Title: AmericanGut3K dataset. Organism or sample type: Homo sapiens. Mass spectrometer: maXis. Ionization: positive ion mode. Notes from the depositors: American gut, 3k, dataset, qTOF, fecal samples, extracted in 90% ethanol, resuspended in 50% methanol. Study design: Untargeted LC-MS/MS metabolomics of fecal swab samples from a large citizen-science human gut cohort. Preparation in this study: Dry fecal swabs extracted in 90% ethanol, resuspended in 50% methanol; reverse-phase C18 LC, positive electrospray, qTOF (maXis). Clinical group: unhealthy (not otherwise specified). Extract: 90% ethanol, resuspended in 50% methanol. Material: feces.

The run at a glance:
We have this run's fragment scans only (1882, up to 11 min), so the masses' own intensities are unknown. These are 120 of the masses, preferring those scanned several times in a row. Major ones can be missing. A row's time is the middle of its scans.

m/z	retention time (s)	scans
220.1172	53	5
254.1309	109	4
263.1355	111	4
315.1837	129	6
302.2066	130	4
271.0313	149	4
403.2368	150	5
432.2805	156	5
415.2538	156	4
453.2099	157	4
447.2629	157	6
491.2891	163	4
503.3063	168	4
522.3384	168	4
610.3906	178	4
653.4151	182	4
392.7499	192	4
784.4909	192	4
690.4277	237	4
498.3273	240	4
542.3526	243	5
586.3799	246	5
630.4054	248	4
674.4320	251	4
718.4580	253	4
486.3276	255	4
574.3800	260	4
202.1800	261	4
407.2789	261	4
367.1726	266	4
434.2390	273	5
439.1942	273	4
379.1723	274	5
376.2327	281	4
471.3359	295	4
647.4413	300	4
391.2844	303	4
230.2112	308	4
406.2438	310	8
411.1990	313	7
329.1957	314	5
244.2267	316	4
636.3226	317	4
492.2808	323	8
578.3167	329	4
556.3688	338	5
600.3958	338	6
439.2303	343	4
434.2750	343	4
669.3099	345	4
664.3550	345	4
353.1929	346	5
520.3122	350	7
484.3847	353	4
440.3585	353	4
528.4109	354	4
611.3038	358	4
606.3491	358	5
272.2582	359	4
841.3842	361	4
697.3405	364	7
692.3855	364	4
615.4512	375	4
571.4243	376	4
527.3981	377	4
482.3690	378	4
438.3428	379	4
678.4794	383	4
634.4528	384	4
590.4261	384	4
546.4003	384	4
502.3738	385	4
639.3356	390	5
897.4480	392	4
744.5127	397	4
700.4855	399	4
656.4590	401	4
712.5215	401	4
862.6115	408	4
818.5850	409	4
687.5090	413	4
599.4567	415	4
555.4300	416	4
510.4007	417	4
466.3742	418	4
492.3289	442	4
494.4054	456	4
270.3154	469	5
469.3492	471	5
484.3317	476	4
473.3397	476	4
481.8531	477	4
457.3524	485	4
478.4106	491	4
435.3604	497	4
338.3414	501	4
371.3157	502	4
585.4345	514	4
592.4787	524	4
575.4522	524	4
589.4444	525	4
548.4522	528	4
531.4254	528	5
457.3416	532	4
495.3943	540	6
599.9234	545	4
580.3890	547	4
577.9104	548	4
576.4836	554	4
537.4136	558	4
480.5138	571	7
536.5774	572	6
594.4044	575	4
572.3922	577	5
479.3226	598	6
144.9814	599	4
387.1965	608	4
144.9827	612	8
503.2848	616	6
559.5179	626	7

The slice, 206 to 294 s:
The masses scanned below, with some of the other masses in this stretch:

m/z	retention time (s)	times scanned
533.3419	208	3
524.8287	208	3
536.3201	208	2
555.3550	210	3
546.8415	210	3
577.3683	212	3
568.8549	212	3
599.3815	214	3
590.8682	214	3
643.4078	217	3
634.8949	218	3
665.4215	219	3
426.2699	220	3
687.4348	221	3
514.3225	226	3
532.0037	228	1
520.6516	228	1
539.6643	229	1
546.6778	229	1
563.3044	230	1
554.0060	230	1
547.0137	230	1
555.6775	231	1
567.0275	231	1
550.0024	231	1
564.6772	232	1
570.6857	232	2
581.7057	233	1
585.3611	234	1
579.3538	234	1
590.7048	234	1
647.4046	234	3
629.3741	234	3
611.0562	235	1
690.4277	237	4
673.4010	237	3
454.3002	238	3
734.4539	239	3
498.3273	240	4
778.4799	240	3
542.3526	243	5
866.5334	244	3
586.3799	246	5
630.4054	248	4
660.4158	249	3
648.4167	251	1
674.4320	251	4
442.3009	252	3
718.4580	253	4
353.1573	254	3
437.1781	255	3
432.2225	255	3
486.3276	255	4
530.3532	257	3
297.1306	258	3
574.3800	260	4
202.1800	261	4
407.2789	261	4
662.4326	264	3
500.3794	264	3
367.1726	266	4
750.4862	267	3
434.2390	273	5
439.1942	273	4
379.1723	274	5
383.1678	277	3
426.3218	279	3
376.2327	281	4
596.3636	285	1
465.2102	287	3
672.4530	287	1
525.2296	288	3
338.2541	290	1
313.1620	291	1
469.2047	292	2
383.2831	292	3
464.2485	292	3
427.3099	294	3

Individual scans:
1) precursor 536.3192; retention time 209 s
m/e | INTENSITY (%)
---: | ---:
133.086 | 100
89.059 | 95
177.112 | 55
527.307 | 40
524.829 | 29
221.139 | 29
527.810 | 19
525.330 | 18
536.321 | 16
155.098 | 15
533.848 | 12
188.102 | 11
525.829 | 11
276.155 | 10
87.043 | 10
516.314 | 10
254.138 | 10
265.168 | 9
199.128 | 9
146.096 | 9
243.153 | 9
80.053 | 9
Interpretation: Losses from the precursor: HF to 516.314. Fragments with one fitting formula: 146.096 C10H12N+, 89.059 C4H9O2+, 87.043 C4H7O2+. Possible markers: 89.059 (polyethylene glycol unit).

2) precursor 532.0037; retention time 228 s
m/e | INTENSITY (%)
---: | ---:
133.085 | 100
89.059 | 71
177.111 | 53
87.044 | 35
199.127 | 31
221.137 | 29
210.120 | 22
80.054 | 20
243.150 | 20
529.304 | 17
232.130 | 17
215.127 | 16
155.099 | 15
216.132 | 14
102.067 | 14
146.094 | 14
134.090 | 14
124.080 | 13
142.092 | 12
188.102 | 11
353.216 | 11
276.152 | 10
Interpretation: Fragments with one fitting formula: 89.059 C4H9O2+, 87.044 C4H7O2+. Possible markers: 89.059 (polyethylene glycol unit).

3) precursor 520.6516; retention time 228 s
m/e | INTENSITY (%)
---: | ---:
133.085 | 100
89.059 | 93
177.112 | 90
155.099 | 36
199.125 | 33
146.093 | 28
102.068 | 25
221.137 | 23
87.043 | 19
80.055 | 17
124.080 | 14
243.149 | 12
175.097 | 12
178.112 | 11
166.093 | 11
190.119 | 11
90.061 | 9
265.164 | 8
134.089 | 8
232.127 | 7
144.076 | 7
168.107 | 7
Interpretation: Fragments with one fitting formula: 144.076 C5H10N3O2+, 89.059 C4H9O2+, 87.043 C4H7O2+. Possible markers: 89.059 (polyethylene glycol unit).

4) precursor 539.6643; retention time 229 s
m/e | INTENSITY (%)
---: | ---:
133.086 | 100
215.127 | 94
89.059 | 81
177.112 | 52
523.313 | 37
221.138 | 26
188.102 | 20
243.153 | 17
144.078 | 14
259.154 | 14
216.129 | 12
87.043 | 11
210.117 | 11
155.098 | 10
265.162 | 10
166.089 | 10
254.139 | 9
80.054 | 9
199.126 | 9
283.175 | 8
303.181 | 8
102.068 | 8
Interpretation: Fragments with one fitting formula: 89.059 C4H9O2+, 87.043 C4H7O2+. Possible markers: 89.059 (polyethylene glycol unit).

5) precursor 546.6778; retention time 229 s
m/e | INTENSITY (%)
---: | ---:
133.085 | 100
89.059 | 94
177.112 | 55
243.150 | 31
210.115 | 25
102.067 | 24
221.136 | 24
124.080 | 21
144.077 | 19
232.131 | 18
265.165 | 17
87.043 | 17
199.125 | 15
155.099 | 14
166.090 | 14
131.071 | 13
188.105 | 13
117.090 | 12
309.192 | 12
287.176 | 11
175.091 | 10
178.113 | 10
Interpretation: Fragments with one fitting formula: 131.071 C6H11O3+, 89.059 C4H9O2+, 87.043 C4H7O2+. Possible markers: 89.059 (polyethylene glycol unit).

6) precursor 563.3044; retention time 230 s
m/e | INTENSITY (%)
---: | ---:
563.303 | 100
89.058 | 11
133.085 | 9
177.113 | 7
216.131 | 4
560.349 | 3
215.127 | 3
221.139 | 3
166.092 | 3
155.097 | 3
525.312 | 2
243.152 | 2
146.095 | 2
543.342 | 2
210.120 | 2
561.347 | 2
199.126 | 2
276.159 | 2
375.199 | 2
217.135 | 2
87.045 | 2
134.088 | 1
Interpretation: Ion formula probably C27H47O12+. This scan alone may not settle the call.

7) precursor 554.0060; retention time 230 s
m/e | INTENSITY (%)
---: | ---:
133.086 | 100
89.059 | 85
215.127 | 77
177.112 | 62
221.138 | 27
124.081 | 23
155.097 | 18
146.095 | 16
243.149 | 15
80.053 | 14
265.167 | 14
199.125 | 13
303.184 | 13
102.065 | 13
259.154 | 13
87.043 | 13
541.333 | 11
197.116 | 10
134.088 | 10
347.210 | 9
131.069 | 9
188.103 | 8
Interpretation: Fragments with one fitting formula: 146.095 C10H12N+, 102.065 C3H8N3O+, 89.059 C4H9O2+, 87.043 C4H7O2+. Possible markers: 89.059 (polyethylene glycol unit).

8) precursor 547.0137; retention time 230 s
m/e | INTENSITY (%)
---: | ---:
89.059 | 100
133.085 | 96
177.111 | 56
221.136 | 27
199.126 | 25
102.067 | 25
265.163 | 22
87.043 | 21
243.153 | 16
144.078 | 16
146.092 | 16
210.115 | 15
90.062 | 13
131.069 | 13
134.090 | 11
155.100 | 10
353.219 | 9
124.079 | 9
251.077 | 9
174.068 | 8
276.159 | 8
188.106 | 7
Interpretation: Fragments with one fitting formula: 89.059 C4H9O2+, 87.043 C4H7O2+. Possible markers: 89.059 (polyethylene glycol unit).

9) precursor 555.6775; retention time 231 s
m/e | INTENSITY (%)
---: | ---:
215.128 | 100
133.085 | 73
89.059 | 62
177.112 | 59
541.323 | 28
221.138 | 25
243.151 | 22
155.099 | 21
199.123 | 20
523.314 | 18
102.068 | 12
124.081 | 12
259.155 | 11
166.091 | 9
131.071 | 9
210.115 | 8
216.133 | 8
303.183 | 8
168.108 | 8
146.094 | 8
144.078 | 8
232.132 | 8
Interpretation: Fragments with one fitting formula: 131.071 C6H11O3+, 89.059 C4H9O2+. Possible markers: 89.059 (polyethylene glycol unit).

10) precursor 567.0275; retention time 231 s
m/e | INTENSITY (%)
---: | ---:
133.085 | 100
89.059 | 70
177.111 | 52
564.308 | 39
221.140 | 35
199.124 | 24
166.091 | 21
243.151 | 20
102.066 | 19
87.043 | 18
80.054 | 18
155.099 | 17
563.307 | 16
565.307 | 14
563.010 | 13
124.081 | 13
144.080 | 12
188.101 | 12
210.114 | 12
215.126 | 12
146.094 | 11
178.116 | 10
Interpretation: Fragments with one fitting formula: 144.080 C10H10N+, 89.059 C4H9O2+, 87.043 C4H7O2+. Possible markers: 89.059 (polyethylene glycol unit).

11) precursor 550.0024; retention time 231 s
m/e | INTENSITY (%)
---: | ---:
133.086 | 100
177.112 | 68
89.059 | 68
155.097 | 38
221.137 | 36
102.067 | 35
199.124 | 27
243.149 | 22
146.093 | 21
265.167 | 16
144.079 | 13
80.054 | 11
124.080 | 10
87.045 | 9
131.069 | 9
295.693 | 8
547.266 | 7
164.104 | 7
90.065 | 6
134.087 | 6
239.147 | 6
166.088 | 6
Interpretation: Fragments with one fitting formula: 89.059 C4H9O2+. Possible markers: 89.059 (polyethylene glycol unit).

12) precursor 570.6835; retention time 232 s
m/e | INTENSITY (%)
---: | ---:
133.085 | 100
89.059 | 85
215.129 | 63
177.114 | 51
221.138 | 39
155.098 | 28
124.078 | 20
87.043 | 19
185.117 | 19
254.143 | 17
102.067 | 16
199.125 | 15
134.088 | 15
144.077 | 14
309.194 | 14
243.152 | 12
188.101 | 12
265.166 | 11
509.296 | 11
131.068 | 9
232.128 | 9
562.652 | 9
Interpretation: Fragments with one fitting formula: 89.059 C4H9O2+, 87.043 C4H7O2+. Possible markers: 89.059 (polyethylene glycol unit).

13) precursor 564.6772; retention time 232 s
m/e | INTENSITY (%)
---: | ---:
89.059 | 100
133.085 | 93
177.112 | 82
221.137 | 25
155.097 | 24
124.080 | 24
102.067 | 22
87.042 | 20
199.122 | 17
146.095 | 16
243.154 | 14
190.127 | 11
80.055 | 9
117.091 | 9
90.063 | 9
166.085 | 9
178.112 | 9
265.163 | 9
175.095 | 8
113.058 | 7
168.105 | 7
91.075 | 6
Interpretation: Fragments with one fitting formula: 91.075 C4H11O2+, 89.059 C4H9O2+. Possible markers: 89.059 (polyethylene glycol unit).

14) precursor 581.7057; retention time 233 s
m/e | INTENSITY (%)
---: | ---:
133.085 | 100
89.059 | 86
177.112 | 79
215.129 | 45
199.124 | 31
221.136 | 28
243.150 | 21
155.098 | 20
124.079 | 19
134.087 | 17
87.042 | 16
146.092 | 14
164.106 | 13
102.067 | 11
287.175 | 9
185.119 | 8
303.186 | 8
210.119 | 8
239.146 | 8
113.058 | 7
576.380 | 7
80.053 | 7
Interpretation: Fragments with one fitting formula: 89.059 C4H9O2+. Possible markers: 89.059 (polyethylene glycol unit).

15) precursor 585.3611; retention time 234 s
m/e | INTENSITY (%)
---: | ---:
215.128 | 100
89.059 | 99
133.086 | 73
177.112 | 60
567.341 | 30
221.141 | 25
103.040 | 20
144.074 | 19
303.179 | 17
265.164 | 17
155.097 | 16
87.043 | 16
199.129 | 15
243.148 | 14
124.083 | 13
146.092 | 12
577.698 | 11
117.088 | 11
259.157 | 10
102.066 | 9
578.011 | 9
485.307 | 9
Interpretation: Fragments with one fitting formula: 146.092 C5H12N3O2+, 89.059 C4H9O2+, 87.043 C4H7O2+. Possible markers: 89.059 (polyethylene glycol unit).

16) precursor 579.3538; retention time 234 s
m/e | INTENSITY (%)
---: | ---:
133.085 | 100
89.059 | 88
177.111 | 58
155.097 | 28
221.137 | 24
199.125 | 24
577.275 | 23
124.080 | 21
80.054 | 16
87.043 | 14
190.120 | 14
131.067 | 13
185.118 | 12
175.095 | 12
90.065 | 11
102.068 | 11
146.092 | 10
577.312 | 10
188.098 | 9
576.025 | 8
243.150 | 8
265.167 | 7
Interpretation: Ion formula probably C32H51O9+. This scan alone may not settle the call.
Annotated peaks:
- 87.043 = C4H7O2+

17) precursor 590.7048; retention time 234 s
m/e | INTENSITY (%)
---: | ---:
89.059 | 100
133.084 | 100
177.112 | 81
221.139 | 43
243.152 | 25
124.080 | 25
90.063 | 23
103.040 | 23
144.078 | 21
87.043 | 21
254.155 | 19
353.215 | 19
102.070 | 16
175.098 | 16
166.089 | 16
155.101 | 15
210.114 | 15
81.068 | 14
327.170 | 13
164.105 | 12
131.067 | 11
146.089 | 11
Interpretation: Fragments with one fitting formula: 89.059 C4H9O2+, 87.043 C4H7O2+. Possible markers: 89.059 (polyethylene glycol unit).

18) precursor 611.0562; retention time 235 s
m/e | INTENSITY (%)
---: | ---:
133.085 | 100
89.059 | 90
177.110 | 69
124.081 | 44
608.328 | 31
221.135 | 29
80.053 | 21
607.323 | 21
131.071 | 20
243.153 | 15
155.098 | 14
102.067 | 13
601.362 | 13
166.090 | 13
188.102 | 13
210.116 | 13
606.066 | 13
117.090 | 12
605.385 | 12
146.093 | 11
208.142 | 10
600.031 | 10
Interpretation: Ion formula probably C25H23BrF3N4O4S+. This scan alone may not settle the call.
Ranked candidates for C25H22BrF3N4O4S [M+H]+:
- Saprisartan, CCc1nc(C2CC2)c(C(N)=O)n1Cc1ccc2oc(-c3ccccc3NS(=O)(=O)C(F)(F)F)c(Br)c2c1 (0.18)
- something else (0.82)
Annotated peaks:
- 131.071 = C6H11O3+
- 166.090 = C6H16NO2S+
- 188.102 = C7H14N3O3+

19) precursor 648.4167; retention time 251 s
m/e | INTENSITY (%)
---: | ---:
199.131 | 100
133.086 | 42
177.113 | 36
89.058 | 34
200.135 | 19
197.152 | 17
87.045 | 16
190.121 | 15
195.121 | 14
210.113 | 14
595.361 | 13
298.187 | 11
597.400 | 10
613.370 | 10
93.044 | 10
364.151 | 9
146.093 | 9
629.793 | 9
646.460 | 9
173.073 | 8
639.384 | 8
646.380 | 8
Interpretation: Ion formula probably C29H62NO14+. This ion alone may not settle the call.
Annotated peaks:
- 87.045 = C4H7O2+
- 195.121 = C8H19O5+
- 197.152 = C12H21O2+
- 199.131 = C11H19O3+
- 210.113 = C11H16NO3+

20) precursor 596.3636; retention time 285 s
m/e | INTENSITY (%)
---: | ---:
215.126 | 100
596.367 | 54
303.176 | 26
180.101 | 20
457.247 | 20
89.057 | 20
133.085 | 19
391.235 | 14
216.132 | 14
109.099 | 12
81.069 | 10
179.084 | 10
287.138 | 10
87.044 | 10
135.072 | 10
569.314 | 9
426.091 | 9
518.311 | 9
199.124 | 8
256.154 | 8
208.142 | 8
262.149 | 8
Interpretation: Fragments with one fitting formula: 87.044 C4H7O2+, 81.069 C6H9+.

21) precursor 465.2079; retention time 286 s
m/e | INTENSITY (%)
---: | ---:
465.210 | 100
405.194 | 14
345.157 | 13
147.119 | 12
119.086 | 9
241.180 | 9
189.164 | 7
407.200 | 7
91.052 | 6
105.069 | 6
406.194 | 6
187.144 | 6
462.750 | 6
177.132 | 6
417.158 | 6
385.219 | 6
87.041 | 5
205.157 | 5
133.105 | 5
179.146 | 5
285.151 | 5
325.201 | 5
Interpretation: Ion formula probably C22H34NaO9+. This scan alone may not settle the call.

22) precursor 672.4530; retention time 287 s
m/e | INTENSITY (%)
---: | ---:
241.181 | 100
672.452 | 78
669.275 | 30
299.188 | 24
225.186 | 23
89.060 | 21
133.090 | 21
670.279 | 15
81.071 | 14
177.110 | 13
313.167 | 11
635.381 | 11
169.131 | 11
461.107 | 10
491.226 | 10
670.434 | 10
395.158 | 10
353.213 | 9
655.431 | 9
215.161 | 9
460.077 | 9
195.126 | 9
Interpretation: Ion formula probably C32H66NO13+. This spectrum alone may not be enough to confirm it.
Annotated peaks:
- 89.060 = C4H9O2+
- 225.186 = C14H25O2+
- 241.181 = C14H25O3+
- 299.188 = C19H25NO2+•
- 313.167 = C19H23NO3+•
- 672.452 = C32H66NO13+ (precursor)

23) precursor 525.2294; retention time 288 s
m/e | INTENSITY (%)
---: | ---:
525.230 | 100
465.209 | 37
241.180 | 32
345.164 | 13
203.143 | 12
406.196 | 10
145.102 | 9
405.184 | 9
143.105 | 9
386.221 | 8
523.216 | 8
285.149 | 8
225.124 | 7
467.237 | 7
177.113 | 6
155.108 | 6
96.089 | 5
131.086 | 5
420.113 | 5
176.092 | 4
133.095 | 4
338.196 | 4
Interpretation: Ion formula probably C24H38NaO11+. This scan alone may not settle the call.
Annotated peaks:
- 131.086 = C10H11+
- 203.143 = C14H19O+
- 225.124 = C14H18NaO+
- 241.180 = C14H25O3+
- 285.149 = C18H21O3+
- 465.209 = C22H34NaO9+ (C2H4O2 lost)
- 525.230 = C24H38NaO11+ (precursor)

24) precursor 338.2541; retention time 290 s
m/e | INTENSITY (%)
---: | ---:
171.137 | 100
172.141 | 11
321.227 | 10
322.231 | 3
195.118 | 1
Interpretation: [M+NH4]+ of C16H32O6, probably 2-[2-[2-(2-hydroxyethoxy)ethoxy]ethoxy]ethyl octanoate, CCCCCCCC(=O)OCCOCCOCCOCCO. Class: Fatty Acyls.
Ranked candidates for C16H32O6 [M+NH4]+:
- 2-[2-[2-(2-hydroxyethoxy)ethoxy]ethoxy]ethyl octanoate, CCCCCCCC(=O)OCCOCCOCCOCCO (0.70)
- CCCCC(CC)C(=O)OCCOCCOCCOCCO (0.04)
- something else (0.26)
Annotated peaks:
- 171.137 = C10H19O2+ (piece *CCOC(=O)CCCCCCC)
- 321.227 = C16H33O6+ (NH3 lost)

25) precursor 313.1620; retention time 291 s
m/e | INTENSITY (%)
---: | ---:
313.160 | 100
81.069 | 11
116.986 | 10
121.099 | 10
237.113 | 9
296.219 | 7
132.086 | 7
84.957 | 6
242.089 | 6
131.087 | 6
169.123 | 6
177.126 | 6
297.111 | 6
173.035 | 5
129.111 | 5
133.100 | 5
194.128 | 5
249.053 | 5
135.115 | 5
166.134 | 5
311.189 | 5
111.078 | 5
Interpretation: Ion formula probably C14H26NaO6+. This scan alone may not settle the call.

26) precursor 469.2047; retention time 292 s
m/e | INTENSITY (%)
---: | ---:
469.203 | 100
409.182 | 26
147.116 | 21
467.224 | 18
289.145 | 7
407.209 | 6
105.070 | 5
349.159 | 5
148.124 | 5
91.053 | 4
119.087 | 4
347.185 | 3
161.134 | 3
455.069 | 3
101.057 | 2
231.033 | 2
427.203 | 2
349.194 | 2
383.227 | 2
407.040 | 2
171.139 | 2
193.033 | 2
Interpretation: Ion formula probably C21H34NaO10+.
Annotated peaks:
- 91.053 = C7H7+
- 105.070 = C8H9+
- 147.116 = C11H15+
- 148.124 = C11H16+•
- 193.033 = C6H9O7+
- 347.185 = C20H27O5+
- 409.182 = C19H30NaO8+ (C2H4O2 lost)
- 469.203 = C21H34NaO10+ (precursor)

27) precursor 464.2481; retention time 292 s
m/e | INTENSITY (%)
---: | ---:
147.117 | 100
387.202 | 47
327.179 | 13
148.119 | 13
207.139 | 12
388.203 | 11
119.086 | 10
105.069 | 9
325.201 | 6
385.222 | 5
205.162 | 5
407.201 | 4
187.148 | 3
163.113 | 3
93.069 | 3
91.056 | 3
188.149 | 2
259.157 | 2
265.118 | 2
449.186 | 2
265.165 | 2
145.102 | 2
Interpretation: Ion formula probably C21H38NO10+.
Annotated peaks:
- 119.086 = C9H11+
- 147.117 = C11H15+
- 207.139 = C13H19O2+
- 325.201 = C18H29O5+
- 327.179 = C17H27O6+
- 385.222 = C20H33O7+ (CH5NO3 lost)
- 387.202 = C19H31O8+ (C2H7NO2 lost)

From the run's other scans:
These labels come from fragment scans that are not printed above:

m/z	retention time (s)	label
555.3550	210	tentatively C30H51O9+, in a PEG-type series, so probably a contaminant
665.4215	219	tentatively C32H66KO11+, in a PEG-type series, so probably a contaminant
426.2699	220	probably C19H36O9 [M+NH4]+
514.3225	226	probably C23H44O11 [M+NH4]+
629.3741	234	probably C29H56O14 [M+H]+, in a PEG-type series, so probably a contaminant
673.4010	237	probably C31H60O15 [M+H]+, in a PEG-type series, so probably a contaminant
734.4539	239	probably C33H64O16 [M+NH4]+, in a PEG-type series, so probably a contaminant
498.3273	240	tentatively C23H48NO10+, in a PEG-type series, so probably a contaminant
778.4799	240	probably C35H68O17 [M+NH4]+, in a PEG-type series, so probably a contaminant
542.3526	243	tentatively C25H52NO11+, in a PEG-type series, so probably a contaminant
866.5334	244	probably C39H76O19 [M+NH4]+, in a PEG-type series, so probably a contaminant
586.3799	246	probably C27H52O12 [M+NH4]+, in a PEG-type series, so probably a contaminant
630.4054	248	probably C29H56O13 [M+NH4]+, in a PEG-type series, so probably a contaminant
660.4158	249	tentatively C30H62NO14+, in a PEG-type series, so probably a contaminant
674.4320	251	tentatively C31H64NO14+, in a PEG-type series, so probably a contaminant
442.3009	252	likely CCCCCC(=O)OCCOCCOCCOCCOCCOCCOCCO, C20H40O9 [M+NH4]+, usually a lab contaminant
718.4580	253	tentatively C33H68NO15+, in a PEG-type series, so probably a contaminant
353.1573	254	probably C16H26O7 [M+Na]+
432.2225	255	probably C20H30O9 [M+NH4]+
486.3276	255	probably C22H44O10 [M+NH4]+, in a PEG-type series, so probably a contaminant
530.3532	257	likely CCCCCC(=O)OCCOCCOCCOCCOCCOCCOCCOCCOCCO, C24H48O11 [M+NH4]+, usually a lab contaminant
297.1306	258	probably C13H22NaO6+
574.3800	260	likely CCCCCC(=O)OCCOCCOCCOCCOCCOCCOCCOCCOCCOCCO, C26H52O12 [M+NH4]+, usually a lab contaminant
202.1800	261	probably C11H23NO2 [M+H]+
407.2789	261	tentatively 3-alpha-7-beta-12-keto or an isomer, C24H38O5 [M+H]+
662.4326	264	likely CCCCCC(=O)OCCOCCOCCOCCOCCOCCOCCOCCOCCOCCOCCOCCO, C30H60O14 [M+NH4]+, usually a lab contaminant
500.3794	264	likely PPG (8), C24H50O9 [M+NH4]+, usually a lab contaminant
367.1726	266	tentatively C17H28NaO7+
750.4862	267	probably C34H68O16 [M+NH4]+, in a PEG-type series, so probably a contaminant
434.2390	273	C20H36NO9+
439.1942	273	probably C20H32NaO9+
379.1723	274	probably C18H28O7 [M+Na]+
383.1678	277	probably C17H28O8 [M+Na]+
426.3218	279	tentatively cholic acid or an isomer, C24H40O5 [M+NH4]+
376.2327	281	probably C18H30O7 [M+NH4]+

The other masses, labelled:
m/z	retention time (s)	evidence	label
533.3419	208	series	probably a PEG-type polymer or detergent, one of a series 44.026 Da apart in neutral mass
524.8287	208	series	probably a PEG-type polymer or detergent, one of a series 44.026 Da apart in neutral mass
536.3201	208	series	probably a PEG-type polymer or detergent, one of a series 44.026 Da apart in neutral mass
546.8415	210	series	probably a PEG-type polymer or detergent, one of a series 44.026 Da apart in neutral mass
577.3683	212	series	probably a PEG-type polymer or detergent, one of a series 44.026 Da apart in neutral mass
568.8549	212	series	probably a PEG-type polymer or detergent, one of a series 44.026 Da apart in neutral mass
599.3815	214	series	probably a PEG-type polymer or detergent, one of a series 44.026 Da apart in neutral mass
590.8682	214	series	probably a PEG-type polymer or detergent, one of a series 44.026 Da apart in neutral mass
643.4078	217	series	probably a PEG-type polymer or detergent, one of a series 44.026 Da apart in neutral mass
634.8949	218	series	probably a PEG-type polymer or detergent, one of a series 44.026 Da apart in neutral mass
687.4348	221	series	probably a PEG-type polymer or detergent, one of a series 44.026 Da apart in neutral mass
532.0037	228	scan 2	unassigned
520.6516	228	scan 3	unassigned
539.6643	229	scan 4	unassigned
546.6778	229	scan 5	unassigned
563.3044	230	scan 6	tentatively C27H47O12+
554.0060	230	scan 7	unassigned
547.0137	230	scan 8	unassigned
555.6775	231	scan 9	unassigned
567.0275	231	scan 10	unassigned
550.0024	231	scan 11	unassigned
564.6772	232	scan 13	unassigned
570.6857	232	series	probably a PEG-type polymer or detergent, one of a series 44.026 Da apart in neutral mass
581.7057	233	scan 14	unassigned
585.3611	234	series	probably a PEG-type polymer or detergent, one of a series 44.026 Da apart in neutral mass
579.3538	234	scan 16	tentatively C32H51O9+
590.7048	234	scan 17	unassigned
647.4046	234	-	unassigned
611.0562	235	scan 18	tentatively C25H23BrF3N4O4S+
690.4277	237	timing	probably [M+NH4]+ of the molecule that gives 673.4010 (C31H60O15), in a PEG-type series, so probably a contaminant
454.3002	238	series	probably a PEG-type polymer or detergent, one of a series 44.026 Da apart in neutral mass
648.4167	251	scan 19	tentatively C29H62NO14+
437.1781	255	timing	probably [M+Na]+ of the molecule that gives 432.2225 (C20H30O9)
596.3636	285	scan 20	unassigned
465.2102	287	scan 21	tentatively C22H34NaO9+
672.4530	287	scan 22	tentatively C32H66NO13+
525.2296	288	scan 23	tentatively C24H38NaO11+
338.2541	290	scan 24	likely 2-[2-[2-(2-hydroxyethoxy)ethoxy]ethoxy]ethyl octanoate, C16H32O6 [M+NH4]+, usually a lab contaminant
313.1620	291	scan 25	tentatively C14H26NaO6+
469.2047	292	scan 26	tentatively C21H34NaO10+
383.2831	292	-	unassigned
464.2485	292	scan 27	tentatively C21H38NO10+
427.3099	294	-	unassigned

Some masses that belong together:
- At 237 s, 2 masses probably come from one molecule, C31H60O15, in a PEG-type series, so probably a contaminant: 673.4010 [M+H]+ and 690.4277 [M+NH4]+.
- At 255 s, 2 masses probably come from one molecule, C20H30O9: 432.2225 [M+NH4]+ and 437.1781 [M+Na]+.